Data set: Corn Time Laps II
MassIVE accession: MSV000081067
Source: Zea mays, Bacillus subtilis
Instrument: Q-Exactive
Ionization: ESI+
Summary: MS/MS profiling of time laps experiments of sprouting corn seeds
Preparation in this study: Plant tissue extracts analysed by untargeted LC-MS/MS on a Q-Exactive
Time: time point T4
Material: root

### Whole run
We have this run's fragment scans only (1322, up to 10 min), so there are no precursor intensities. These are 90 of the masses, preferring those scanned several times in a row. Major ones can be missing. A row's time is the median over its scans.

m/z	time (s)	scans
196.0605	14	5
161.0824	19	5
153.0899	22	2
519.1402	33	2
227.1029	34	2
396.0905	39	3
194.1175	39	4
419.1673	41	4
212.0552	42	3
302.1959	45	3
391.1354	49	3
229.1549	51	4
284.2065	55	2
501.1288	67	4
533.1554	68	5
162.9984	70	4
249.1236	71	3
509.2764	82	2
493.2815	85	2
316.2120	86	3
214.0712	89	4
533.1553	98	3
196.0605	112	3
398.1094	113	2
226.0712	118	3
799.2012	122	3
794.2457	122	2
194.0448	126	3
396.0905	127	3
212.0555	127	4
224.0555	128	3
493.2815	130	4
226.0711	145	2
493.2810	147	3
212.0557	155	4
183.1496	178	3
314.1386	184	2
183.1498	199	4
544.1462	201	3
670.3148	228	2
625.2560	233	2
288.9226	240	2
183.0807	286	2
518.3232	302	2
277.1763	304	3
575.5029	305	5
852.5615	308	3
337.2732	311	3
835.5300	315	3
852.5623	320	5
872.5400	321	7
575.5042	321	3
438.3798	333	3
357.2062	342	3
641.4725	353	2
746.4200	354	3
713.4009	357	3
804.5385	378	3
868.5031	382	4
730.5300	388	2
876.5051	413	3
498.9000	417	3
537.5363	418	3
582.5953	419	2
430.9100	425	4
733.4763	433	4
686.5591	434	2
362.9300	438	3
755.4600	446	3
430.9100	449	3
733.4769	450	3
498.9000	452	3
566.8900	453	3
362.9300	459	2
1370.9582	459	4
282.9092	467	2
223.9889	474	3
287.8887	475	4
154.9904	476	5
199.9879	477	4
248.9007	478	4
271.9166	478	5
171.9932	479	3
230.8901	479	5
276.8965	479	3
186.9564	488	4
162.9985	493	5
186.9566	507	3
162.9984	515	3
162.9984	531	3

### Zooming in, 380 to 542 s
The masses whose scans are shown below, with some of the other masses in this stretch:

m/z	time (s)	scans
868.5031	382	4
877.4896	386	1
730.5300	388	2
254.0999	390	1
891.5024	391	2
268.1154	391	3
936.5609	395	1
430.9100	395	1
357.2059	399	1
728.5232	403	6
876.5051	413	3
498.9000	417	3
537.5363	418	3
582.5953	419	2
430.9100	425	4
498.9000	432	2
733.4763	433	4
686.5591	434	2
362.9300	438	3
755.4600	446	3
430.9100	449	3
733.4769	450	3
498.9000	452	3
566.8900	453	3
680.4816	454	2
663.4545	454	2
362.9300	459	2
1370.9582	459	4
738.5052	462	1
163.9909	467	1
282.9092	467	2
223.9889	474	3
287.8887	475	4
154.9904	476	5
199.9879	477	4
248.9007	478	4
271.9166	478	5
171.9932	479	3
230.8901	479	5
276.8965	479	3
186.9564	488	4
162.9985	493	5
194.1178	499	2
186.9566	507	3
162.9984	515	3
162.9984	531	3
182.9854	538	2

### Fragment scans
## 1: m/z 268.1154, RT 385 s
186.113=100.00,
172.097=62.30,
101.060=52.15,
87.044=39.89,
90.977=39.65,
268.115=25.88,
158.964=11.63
Ion C11H19NNaO5+, likely [M+Na]+ of C11H19NO5; structure open. This ion alone may not settle the call. Confidence 0.75.
Peaks:
- 268.115 C11H19NNaO5+ precursor
- 186.113 C9H16NO3+ (loss of C2H3NaO2)
- 172.097 C8H14NO3+ (loss of C3H5NaO2)
- 101.060 C5H9O2+ (loss of C6H10NNaO3)
- 87.044 C4H7O2+ (loss of C7H12NNaO3)

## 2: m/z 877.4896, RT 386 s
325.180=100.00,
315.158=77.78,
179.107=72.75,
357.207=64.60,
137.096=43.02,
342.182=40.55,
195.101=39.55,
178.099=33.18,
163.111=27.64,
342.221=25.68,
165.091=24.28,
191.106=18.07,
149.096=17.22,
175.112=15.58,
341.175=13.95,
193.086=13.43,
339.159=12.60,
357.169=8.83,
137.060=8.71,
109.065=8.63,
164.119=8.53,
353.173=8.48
Small ions: 149.096 C10H13O+, 137.096 C9H13O+, 109.065 C7H9O+. No formula scored well. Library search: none.

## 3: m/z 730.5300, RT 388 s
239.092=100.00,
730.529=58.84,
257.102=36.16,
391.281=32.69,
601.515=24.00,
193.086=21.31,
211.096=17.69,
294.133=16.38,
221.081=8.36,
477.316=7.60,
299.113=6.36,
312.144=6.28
Tentatively CCCCCC=CCC=CCCCCCCCC(=O)OCC(COP(=O)(O)OC)OC(=O)CCCCCCCC=CCC=CCCCCC or a related isomer (C40H71O8P, [M+NH4]+). What was isolated is the M+2 isotope of that ion. Confidence 0.51.

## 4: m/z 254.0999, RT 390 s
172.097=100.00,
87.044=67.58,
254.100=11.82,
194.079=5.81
Tentatively 2-[acetyl(2-acetyloxyethyl)amino]ethyl acetate, CC(=O)OCCN(CCOC(C)=O)C(C)=O (C10H17NO5, [M+Na]+). Confidence 0.65.
Possible structures for C10H17NO5 [M+Na]+ (probability):
- 2-[acetyl(2-acetyloxyethyl)amino]ethyl acetate, CC(=O)OCCN(CCOC(C)=O)C(C)=O: 0.65
- other: 0.35
Peaks:
- 254.100 C10H17NNaO5+ precursor
- 194.079 C8H13NNaO3+ (loss of C2H4O2)
- 172.097 C8H14NO3+ (loss of C2H3NaO2)
- 87.044 C4H7O2+ (loss of C6H10NNaO3)

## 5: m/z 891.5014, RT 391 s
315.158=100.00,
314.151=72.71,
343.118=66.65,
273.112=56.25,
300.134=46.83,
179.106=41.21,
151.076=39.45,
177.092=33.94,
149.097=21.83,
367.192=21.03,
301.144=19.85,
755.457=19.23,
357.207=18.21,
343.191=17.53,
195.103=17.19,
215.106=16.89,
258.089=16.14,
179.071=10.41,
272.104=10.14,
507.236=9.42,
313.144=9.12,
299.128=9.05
Small ions: 151.076 C9H11O2+, 149.097 C10H13O+. No formula scored well. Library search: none.

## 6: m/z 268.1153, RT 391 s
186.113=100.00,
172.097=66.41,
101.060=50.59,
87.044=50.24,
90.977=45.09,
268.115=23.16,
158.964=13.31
Ion formula probably C11H19NNaO5+. This ion alone may not settle the call. Confidence 0.77.
Peaks:
- 268.115 C11H19NNaO5+ precursor
- 186.113 C9H16NO3+ (loss of C2H3NaO2)
- 172.097 C8H14NO3+ (loss of C3H5NaO2)
- 101.060 C5H9O2+ (loss of C6H10NNaO3)
- 87.044 C4H7O2+ (loss of C7H12NNaO3)

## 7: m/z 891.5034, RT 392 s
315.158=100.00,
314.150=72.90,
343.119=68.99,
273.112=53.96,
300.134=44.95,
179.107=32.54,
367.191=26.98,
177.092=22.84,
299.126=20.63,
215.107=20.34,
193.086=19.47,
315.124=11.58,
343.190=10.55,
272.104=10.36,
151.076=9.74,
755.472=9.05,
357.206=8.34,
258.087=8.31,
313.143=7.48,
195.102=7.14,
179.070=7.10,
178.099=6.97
Small ions: 151.076 C9H11O2+. No formula scored well. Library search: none.

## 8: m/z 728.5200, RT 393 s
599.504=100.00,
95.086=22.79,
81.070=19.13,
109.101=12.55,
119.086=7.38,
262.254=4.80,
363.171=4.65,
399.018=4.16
Likely CCCCCC=CCC=CCCCCCCCC(=O)OCC(COP(=O)(O)OC)OC(=O)CCCCCCCC=CCC=CCCCCC or a close isomer (C40H71O8P, [M+NH4]+). Confidence 0.72.
Peaks:
- 599.504 C39H67O4+
- 363.171 C20H28O4P+
- 262.254 C18H32N+
- 119.086 C9H11+
- 109.101 C8H13+
- 95.086 C7H11+
- 81.070 C6H9+

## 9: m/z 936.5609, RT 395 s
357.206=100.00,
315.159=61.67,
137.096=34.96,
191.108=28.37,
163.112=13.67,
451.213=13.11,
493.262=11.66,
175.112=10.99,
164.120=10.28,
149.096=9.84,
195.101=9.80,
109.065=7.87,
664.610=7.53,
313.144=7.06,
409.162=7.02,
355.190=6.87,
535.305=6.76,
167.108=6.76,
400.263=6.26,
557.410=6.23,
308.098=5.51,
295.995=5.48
Small ions: 163.112 C11H15O+, 149.096 C10H13O+, 137.096 C9H13O+, 109.065 C7H9O+. No formula scored well. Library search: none.

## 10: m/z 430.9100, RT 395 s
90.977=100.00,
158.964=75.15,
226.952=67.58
Reads as salt cluster ion. Confidence 0.80.

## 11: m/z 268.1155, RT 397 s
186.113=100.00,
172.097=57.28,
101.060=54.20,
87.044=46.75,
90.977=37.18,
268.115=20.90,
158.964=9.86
Ion formula probably C11H19NNaO5+. This ion alone may not settle the call. Confidence 0.77.
Peaks:
- 268.115 C11H19NNaO5+ precursor
- 186.113 C9H16NO3+ (loss of C2H3NaO2)
- 172.097 C8H14NO3+ (loss of C3H5NaO2)
- 101.060 C5H9O2+ (loss of C6H10NNaO3)
- 87.044 C4H7O2+ (loss of C7H12NNaO3)

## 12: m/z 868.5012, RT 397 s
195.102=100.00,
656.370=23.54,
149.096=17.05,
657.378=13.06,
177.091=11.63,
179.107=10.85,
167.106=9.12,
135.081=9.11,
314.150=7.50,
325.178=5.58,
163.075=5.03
Small ions: 149.096 C10H13O+, 135.081 C9H11O+. No formula scored well. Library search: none.

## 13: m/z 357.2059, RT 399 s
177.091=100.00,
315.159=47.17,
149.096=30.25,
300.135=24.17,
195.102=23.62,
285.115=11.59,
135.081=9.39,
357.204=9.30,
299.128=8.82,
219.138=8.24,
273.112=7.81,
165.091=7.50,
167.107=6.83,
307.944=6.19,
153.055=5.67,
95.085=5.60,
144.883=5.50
Composition C22H29O4+; not identified further. Confidence 0.99.
Peaks:
- 357.204 C22H29O4+ precursor
- 315.159 C19H23O4+ (loss of C3H6)
- 300.135 C18H20O4+•
- 299.128 C18H19O4+ (loss of C4H10)
- 273.112 C16H17O4+ (loss of C6H12)
- 219.138 C14H19O2+ (loss of C8H10O2)
- 195.102 C11H15O3+ (loss of C11H14O)
- 177.091 C11H13O2+ (loss of C11H16O2)
- 167.107 C10H15O2+ (loss of C12H14O2)
- 165.091 C10H13O2+ (loss of C12H16O2)
- 153.055 C8H9O3+
- 149.096 C10H13O+
- 135.081 C9H11O+
- 95.085 C7H11+

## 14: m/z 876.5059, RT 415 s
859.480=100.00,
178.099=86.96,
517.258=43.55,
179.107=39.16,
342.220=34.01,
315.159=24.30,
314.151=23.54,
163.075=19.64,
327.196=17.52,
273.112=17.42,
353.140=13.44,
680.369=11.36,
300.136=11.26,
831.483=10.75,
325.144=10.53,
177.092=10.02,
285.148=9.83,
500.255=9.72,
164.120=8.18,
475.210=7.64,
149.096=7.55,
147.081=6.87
Neutral losses: NH3 to 859.480, CH3NO to 831.483. Small ions: 149.096 C10H13O+. No formula scored well. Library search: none.

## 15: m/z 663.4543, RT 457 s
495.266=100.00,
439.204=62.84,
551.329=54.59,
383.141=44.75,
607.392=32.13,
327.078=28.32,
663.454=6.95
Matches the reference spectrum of Tris(2,4-di-tert-butylphenyl)phosphate. Formula C42H63O4P, ion [M+H]+, structure CC(C)(C)c1ccc(OP(=O)(Oc2ccc(C(C)(C)C)cc2C(C)(C)C)Oc2ccc(C(C)(C)C)cc2C(C)(C)C)c(C(C)(C)C)c1.
Peaks:
- 663.454 C42H64O4P+ precursor
- 607.392 C38H56O4P+ (loss of C4H8)
- 551.329 C34H48O4P+ (loss of C8H16)
- 495.266 C30H40O4P+ (loss of C12H24)
- 439.204 C26H32O4P+
- 383.141 C22H24O4P+

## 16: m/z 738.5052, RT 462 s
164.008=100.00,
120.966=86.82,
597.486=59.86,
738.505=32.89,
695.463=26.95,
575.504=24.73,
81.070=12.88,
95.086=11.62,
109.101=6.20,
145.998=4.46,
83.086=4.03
Ion C39H74NNaO8P+, likely [M+Na]+ of C39H74NO8P; structure open. Confidence 0.90. Likely class: Glycerophospholipids.
Peaks:
- 738.505 C39H74NNaO8P+ precursor
- 695.463 C37H69NaO8P+ (loss of C2H5N)
- 575.504 C37H67O4+ (loss of C2H7NNaO4P)
- 164.008 C2H8NNaO4P+
- 145.998 C2H6NNaO3P+
- 109.101 C8H13+
- 95.086 C7H11+
- 83.086 C6H11+
- 81.070 C6H9+

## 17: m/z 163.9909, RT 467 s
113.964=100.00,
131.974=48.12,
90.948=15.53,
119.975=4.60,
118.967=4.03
Reads as inorganic or metal-containing ion. Confidence 0.80.

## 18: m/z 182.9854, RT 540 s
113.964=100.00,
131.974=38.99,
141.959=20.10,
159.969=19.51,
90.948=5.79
Reads as inorganic or metal-containing ion. Confidence 0.80.

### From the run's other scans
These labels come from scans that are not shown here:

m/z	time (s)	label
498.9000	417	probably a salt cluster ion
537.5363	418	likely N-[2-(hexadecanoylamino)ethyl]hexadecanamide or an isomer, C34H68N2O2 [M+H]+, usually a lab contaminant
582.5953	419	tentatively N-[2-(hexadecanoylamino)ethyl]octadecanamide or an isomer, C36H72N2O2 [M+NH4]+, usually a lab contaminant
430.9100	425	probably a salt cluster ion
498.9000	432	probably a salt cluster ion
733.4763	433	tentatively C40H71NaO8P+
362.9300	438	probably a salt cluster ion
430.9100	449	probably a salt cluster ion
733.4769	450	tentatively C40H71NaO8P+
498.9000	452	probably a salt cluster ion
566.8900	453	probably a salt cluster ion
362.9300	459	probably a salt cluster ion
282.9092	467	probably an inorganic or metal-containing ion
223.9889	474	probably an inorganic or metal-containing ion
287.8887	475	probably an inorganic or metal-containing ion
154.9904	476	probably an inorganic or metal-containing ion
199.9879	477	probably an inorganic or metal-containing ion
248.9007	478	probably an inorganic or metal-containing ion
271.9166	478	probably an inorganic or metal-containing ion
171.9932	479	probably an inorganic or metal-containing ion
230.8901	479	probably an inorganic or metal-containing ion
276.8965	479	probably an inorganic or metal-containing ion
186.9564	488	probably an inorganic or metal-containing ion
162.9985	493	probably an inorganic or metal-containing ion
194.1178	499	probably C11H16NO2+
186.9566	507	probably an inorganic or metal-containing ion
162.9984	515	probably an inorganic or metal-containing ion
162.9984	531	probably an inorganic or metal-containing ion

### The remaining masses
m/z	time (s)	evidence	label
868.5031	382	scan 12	no label
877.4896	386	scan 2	no label
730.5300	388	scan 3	perhaps an isotope peak of C40H75NO8P+
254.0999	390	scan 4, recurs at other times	tentatively 2-[acetyl(2-acetyloxyethyl)amino]ethyl acetate, C10H17NO5 [M+Na]+, usually a lab contaminant (perhaps background, or a peak's tail)
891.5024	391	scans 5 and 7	no label
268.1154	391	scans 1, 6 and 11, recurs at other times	probably C11H19NO5 [M+Na]+ (perhaps background, or a peak's tail)
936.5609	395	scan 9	no label
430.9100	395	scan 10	probably a salt cluster ion
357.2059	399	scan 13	C22H29O4+
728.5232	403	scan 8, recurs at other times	likely CCCCCC=CCC=CCCCCCCCC(=O)OCC(COP(=O)(O)OC)OC(=O)CCCCCCCC=CCC=CCCCCC or an isomer, C40H71O8P [M+NH4]+ (perhaps background, or a peak's tail)
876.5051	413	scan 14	no label
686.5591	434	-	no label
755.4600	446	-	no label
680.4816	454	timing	probably [M+NH4]+ of the molecule that gives 663.4545 (putatively Tris(2,4-di-tert-butylphenyl)phosphate), usually a lab contaminant
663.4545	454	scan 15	putatively Tris(2,4-di-tert-butylphenyl)phosphate, C42H63O4P [M+H]+, usually a lab contaminant
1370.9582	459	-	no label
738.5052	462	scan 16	probably C39H74NO8P [M+Na]+
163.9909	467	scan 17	probably an inorganic or metal-containing ion
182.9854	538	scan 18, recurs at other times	probably an inorganic or metal-containing ion (perhaps background, or a peak's tail)

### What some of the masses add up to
- At 454 s, 2 masses probably come from one molecule, putatively Tris(2,4-di-tert-butylphenyl)phosphate (C42H63O4P), usually a lab contaminant: 663.4545 [M+H]+ and 680.4816 [M+NH4]+.